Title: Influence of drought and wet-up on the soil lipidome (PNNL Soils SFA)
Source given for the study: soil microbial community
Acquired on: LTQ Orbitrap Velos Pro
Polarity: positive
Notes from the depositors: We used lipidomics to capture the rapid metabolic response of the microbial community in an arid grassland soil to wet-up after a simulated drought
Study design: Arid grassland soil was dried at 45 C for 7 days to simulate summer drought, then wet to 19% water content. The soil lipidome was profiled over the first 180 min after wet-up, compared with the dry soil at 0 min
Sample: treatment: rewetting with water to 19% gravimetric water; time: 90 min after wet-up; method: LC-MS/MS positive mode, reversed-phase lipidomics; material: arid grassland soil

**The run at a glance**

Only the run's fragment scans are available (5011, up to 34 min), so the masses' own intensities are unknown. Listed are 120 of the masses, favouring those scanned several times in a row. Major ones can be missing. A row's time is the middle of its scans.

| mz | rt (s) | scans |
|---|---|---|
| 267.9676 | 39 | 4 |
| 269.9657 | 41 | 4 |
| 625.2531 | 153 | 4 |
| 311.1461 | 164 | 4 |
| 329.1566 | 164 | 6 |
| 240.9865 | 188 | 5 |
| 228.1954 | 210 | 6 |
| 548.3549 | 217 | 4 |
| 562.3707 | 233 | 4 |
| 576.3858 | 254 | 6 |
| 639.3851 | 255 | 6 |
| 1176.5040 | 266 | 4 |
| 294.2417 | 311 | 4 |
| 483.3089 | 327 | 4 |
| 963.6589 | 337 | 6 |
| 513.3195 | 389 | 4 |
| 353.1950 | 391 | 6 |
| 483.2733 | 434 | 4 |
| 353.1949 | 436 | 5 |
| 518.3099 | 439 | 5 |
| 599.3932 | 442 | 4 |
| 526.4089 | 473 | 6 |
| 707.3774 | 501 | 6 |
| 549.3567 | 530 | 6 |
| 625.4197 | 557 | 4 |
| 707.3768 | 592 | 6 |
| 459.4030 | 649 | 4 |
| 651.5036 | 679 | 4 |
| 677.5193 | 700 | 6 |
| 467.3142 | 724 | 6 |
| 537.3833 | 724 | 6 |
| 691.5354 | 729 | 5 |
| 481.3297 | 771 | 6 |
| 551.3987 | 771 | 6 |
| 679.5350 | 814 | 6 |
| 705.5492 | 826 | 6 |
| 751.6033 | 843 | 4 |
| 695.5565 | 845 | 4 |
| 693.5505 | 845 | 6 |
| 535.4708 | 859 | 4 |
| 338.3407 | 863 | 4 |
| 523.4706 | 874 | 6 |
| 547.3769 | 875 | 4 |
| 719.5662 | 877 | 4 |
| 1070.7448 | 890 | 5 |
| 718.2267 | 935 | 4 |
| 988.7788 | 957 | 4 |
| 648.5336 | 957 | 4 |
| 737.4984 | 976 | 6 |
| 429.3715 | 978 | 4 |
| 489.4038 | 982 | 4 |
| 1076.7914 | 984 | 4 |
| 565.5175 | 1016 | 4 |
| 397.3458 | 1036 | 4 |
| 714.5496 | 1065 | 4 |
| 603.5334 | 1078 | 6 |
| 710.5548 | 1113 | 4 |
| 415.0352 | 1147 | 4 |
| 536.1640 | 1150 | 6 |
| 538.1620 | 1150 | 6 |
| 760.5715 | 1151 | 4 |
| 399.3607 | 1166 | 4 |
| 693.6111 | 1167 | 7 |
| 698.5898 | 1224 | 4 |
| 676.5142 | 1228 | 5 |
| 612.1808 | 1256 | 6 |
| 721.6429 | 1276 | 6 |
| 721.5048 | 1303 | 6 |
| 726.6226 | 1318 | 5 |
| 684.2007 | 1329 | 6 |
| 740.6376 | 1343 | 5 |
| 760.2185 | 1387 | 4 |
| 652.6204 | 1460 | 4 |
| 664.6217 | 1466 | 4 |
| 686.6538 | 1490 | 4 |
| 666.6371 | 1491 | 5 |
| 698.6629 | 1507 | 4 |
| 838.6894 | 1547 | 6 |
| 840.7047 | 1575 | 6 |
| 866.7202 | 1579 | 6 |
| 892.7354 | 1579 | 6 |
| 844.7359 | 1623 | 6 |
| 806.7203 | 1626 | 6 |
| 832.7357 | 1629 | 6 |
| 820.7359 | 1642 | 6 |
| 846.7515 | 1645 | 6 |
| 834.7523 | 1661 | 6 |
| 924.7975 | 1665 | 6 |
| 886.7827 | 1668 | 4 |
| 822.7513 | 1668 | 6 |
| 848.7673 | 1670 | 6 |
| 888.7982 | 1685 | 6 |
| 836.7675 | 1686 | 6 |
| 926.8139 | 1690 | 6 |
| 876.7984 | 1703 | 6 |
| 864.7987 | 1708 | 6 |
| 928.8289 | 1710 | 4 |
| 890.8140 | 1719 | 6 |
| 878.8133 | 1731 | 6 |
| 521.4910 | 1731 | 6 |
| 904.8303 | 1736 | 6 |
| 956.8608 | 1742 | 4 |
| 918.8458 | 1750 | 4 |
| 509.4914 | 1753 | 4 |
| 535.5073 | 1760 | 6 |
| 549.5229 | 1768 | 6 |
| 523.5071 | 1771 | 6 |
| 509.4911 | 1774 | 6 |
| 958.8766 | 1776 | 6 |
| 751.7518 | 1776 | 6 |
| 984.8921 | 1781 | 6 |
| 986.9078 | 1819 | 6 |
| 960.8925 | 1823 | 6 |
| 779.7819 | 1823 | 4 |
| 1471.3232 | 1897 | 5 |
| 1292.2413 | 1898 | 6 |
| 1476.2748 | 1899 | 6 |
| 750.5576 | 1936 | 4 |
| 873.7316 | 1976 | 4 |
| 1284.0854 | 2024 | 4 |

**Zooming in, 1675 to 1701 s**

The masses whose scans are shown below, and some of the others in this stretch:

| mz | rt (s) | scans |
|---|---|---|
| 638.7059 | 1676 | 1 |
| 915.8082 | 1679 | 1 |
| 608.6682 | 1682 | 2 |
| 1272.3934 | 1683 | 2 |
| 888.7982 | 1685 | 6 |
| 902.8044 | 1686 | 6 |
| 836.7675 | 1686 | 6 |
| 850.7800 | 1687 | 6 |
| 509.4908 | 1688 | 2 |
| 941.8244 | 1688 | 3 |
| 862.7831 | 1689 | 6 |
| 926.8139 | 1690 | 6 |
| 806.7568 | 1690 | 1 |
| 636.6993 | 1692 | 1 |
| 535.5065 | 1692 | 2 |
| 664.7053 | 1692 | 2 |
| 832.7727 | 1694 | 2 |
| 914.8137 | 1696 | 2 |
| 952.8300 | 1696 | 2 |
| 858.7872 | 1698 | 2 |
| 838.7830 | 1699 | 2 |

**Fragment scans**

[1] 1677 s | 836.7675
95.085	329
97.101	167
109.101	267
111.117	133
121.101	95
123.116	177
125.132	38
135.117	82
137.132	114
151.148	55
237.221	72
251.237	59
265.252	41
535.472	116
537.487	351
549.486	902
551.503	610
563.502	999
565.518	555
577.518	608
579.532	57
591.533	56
[M+NH4]+ of TG 49:1, C52H98O6 (rule-based lipid annotation).
Fragment ions:
- m/z 95.085 C7H11+
- m/z 97.101 C7H13+
- m/z 109.101 C8H13+
- m/z 111.117 C8H15+
- m/z 121.101 C9H13+
- m/z 123.116 C9H15+
- m/z 135.117 C10H15+
- m/z 137.132 C10H17+
- m/z 151.148 C11H19+
- m/z 237.221 C16H29O+
- m/z 251.237 C17H31O+
- m/z 265.252 C18H33O+
- m/z 535.472 C34H63O4+
- m/z 537.487 C34H65O4+
- m/z 549.486 C35H65O4+
- m/z 551.503 C35H67O4+
- m/z 563.502 C36H67O4+
- m/z 565.518 C36H69O4+
- m/z 577.518 C37H69O4+
- m/z 579.532 C37H71O4+
- m/z 591.533 C38H71O4+

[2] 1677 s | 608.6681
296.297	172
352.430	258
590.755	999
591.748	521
Reads as inorganic or metal-containing ion. (p = 0.80)

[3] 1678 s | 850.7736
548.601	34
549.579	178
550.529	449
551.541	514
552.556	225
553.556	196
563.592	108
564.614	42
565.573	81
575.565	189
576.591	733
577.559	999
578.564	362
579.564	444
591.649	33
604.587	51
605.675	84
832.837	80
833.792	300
The ion is C53H102NO6+. What was isolated is the M+2 isotope of that ion.

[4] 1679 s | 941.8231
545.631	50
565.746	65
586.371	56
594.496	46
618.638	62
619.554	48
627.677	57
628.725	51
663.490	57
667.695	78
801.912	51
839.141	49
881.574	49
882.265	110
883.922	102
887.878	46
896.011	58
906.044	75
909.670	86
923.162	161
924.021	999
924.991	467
Tentative composition C59H109N2O6+. Another ion of the same compound would help confirm this.

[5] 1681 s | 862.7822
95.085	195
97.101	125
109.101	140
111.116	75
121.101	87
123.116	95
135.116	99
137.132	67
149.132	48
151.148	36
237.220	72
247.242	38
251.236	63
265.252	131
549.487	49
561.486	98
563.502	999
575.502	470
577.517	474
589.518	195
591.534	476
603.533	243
[M+NH4]+ of TG 51:2, C54H100O6 (rule-based lipid annotation).
Fragment ions:
- m/z 95.085 C7H11+
- m/z 97.101 C7H13+
- m/z 109.101 C8H13+
- m/z 111.116 C8H15+
- m/z 121.101 C9H13+
- m/z 123.116 C9H15+
- m/z 135.116 C10H15+
- m/z 137.132 C10H17+
- m/z 149.132 C11H17+
- m/z 237.220 C16H29O+
- m/z 251.236 C17H31O+
- m/z 265.252 C18H33O+
- m/z 549.487 C35H65O4+
- m/z 561.486 C36H65O4+
- m/z 563.502 C36H67O4+
- m/z 575.502 C37H67O4+
- m/z 577.517 C37H69O4+
- m/z 589.518 C38H69O4+
- m/z 591.534 C38H71O4+
- m/z 603.533 C39H71O4+

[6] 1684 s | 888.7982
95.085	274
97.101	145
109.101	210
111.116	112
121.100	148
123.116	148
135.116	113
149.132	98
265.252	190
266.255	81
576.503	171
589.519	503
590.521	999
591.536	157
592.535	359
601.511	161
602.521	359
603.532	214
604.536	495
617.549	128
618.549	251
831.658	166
[M+NH4]+ of TG 53:3, C56H102O6 (rule-based lipid annotation).
Fragment ions:
- m/z 95.085 C7H11+
- m/z 97.101 C7H13+
- m/z 109.101 C8H13+
- m/z 111.116 C8H15+
- m/z 121.100 C9H13+
- m/z 123.116 C9H15+
- m/z 135.116 C10H15+
- m/z 149.132 C11H17+
- m/z 265.252 C18H33O+
- m/z 589.519 C38H69O4+
- m/z 603.532 C39H71O4+
- m/z 617.549 C40H73O4+

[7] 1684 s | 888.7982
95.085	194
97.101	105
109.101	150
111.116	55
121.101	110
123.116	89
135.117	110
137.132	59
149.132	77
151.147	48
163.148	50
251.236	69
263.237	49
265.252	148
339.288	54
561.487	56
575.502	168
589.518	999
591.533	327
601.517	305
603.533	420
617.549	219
Lipid: TG 53:3 (C56H102O6, [M+NH4]+). Only the total of carbons and double bonds is known.
Fragment ions:
- m/z 95.085 C7H11+
- m/z 97.101 C7H13+
- m/z 109.101 C8H13+
- m/z 111.116 C8H15+
- m/z 121.101 C9H13+
- m/z 123.116 C9H15+
- m/z 135.117 C10H15+
- m/z 137.132 C10H17+
- m/z 149.132 C11H17+
- m/z 151.147 C11H19+
- m/z 163.148 C12H19+
- m/z 251.236 C17H31O+
- m/z 263.237 C18H31O+
- m/z 265.252 C18H33O+
- m/z 339.288 C21H39O3+
- m/z 561.487 C36H65O4+
- m/z 575.502 C37H67O4+
- m/z 589.518 C38H69O4+
- m/z 591.533 C38H71O4+
- m/z 601.517 C39H69O4+
- m/z 603.533 C39H71O4+
- m/z 617.549 C40H73O4+

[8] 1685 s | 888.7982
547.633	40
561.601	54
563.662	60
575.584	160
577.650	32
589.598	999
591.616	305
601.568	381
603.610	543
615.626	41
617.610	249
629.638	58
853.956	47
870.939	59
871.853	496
Tentative composition C56H106NO6+.

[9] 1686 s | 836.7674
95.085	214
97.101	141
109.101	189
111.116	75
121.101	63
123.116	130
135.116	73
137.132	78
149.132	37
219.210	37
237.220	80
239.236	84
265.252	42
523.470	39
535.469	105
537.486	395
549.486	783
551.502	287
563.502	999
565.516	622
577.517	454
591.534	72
[M+NH4]+ of TG 49:1, C52H98O6 (rule-based lipid annotation). Only the total of carbons and double bonds is known.
Fragment ions:
- m/z 95.085 C7H11+
- m/z 97.101 C7H13+
- m/z 109.101 C8H13+
- m/z 111.116 C8H15+
- m/z 121.101 C9H13+
- m/z 123.116 C9H15+
- m/z 135.116 C10H15+
- m/z 137.132 C10H17+
- m/z 237.220 C16H29O+
- m/z 239.236 C16H31O+
- m/z 265.252 C18H33O+
- m/z 535.469 C34H63O4+
- m/z 537.486 C34H65O4+
- m/z 549.486 C35H65O4+
- m/z 551.502 C35H67O4+
- m/z 563.502 C36H67O4+
- m/z 565.516 C36H69O4+
- m/z 577.517 C37H69O4+
- m/z 591.534 C38H71O4+

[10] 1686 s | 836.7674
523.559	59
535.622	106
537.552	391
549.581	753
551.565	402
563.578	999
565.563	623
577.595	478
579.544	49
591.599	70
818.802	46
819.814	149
The ion is C52H102NO6+. A better scan would help confirm this.

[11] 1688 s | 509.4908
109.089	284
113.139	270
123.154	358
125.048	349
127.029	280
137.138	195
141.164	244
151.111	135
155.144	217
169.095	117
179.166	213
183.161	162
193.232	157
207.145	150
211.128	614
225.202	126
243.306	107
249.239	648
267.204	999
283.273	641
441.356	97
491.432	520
Fragments with one fitting formula: 151.111 C10H15O+, 141.164 C10H21+.

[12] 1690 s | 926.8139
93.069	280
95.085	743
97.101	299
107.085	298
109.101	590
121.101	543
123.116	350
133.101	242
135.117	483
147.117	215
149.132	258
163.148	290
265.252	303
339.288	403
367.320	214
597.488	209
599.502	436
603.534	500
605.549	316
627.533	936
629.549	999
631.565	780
triacylglycerol; TG 56:5; C59H104O6; [M+NH4]+.
Fragment ions:
- m/z 93.069 C7H9+
- m/z 95.085 C7H11+
- m/z 97.101 C7H13+
- m/z 107.085 C8H11+
- m/z 109.101 C8H13+
- m/z 121.101 C9H13+
- m/z 123.116 C9H15+
- m/z 133.101 C10H13+
- m/z 135.117 C10H15+
- m/z 147.117 C11H15+
- m/z 149.132 C11H17+
- m/z 163.148 C12H19+
- m/z 265.252 C18H33O+
- m/z 339.288 C21H39O3+
- m/z 367.320 C23H43O3+
- m/z 597.488 C39H65O4+
- m/z 599.502 C39H67O4+
- m/z 603.534 C39H71O4+
- m/z 605.549 C39H73O4+
- m/z 627.533 C41H71O4+
- m/z 629.549 C41H73O4+
- m/z 631.565 C41H75O4+

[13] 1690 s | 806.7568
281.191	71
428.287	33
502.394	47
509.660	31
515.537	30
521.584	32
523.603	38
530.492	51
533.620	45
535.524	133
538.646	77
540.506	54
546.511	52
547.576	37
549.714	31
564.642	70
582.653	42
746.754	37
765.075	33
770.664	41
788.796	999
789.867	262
Tentative composition C51H100NO5+.

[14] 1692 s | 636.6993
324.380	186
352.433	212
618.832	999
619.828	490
Reads as inorganic or metal-containing ion. (p = 0.80)

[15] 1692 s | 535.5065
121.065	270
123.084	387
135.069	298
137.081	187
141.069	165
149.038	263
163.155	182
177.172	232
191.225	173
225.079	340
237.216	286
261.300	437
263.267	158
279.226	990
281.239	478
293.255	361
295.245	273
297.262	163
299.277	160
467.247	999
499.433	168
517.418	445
Fragments with one fitting formula: 163.155 C6H19N4O+, 141.069 C11H9+, 137.081 C5H13O4+, 121.065 C8H9O+.

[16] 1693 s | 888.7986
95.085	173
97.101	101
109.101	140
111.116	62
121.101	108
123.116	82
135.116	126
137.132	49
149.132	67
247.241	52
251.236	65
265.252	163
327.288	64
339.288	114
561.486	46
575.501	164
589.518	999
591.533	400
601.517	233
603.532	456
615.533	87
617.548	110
Lipid: TG 53:3 (C56H102O6, [M+NH4]+).
Fragment ions:
- m/z 95.085 C7H11+
- m/z 97.101 C7H13+
- m/z 109.101 C8H13+
- m/z 111.116 C8H15+
- m/z 121.101 C9H13+
- m/z 123.116 C9H15+
- m/z 135.116 C10H15+
- m/z 137.132 C10H17+
- m/z 149.132 C11H17+
- m/z 247.241 C18H31+
- m/z 251.236 C17H31O+
- m/z 265.252 C18H33O+
- m/z 327.288 C20H39O3+
- m/z 339.288 C21H39O3+
- m/z 561.486 C36H65O4+
- m/z 575.501 C37H67O4+
- m/z 589.518 C38H69O4+
- m/z 591.533 C38H71O4+
- m/z 601.517 C39H69O4+
- m/z 603.532 C39H71O4+
- m/z 615.533 C40H71O4+
- m/z 617.548 C40H73O4+

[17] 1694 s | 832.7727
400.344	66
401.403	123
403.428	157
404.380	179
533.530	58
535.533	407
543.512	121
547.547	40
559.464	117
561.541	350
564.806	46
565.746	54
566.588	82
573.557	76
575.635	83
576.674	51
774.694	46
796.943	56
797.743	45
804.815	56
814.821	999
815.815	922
Tentative composition C53H102NO5+.

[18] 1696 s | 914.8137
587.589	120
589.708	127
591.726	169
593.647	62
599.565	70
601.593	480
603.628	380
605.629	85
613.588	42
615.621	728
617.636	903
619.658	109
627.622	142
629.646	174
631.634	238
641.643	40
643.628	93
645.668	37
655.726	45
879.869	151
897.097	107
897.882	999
The ion is C58H108NO6+. A better scan would help confirm this.

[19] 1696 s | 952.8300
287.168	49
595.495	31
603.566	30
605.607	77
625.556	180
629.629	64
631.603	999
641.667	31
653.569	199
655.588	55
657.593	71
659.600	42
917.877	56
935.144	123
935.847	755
The ion is C61H110NO6+. (p = 0.92).
Fragment ions:
- m/z 625.556 C42H73O3+
- m/z 653.569 C40H77O6+

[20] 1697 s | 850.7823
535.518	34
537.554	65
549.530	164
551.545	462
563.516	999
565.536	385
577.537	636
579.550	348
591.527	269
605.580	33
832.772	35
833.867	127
Tentative composition C53H104NO6+.

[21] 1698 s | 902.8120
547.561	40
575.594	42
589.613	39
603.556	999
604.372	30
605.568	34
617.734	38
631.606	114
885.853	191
Tentative composition C57H108NO6+.
Fragment ions:
- m/z 603.556 C36H75O6+

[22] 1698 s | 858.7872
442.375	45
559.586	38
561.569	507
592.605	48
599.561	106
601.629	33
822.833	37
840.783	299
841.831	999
Tentative composition C55H104NO5+.

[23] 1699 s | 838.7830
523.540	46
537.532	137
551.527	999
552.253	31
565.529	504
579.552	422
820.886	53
The ion is C52H104NO6+.

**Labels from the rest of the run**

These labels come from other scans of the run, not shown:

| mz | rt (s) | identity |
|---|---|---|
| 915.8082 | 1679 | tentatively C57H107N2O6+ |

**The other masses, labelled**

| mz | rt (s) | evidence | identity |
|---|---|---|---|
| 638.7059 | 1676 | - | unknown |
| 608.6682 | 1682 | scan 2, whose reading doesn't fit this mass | unknown |
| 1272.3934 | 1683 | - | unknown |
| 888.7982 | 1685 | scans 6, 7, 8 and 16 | TG 53:3, C56H102O6 [M+NH4]+ |
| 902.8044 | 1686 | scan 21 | tentatively C57H108NO6+ |
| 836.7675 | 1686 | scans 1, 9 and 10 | TG 49:1, C52H98O6 [M+NH4]+ |
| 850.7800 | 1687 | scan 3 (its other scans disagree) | perhaps an isotope peak of C53H102NO6+ |
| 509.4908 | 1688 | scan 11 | unknown |
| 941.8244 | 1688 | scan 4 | tentatively C59H109N2O6+ |
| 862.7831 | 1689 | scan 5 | TG 51:2, C54H100O6 [M+NH4]+ |
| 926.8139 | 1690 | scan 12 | TG 56:5, C59H104O6 [M+NH4]+ |
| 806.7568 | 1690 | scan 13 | tentatively C51H100NO5+ |
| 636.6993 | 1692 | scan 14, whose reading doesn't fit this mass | unknown |
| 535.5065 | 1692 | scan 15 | unknown |
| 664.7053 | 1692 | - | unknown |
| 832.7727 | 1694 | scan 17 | tentatively C53H102NO5+ |
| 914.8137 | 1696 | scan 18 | probably C58H108NO6+ |
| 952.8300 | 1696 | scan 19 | C61H110NO6+ |
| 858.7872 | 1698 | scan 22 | tentatively C55H104NO5+ |
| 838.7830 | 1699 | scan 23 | probably C52H104NO6+ |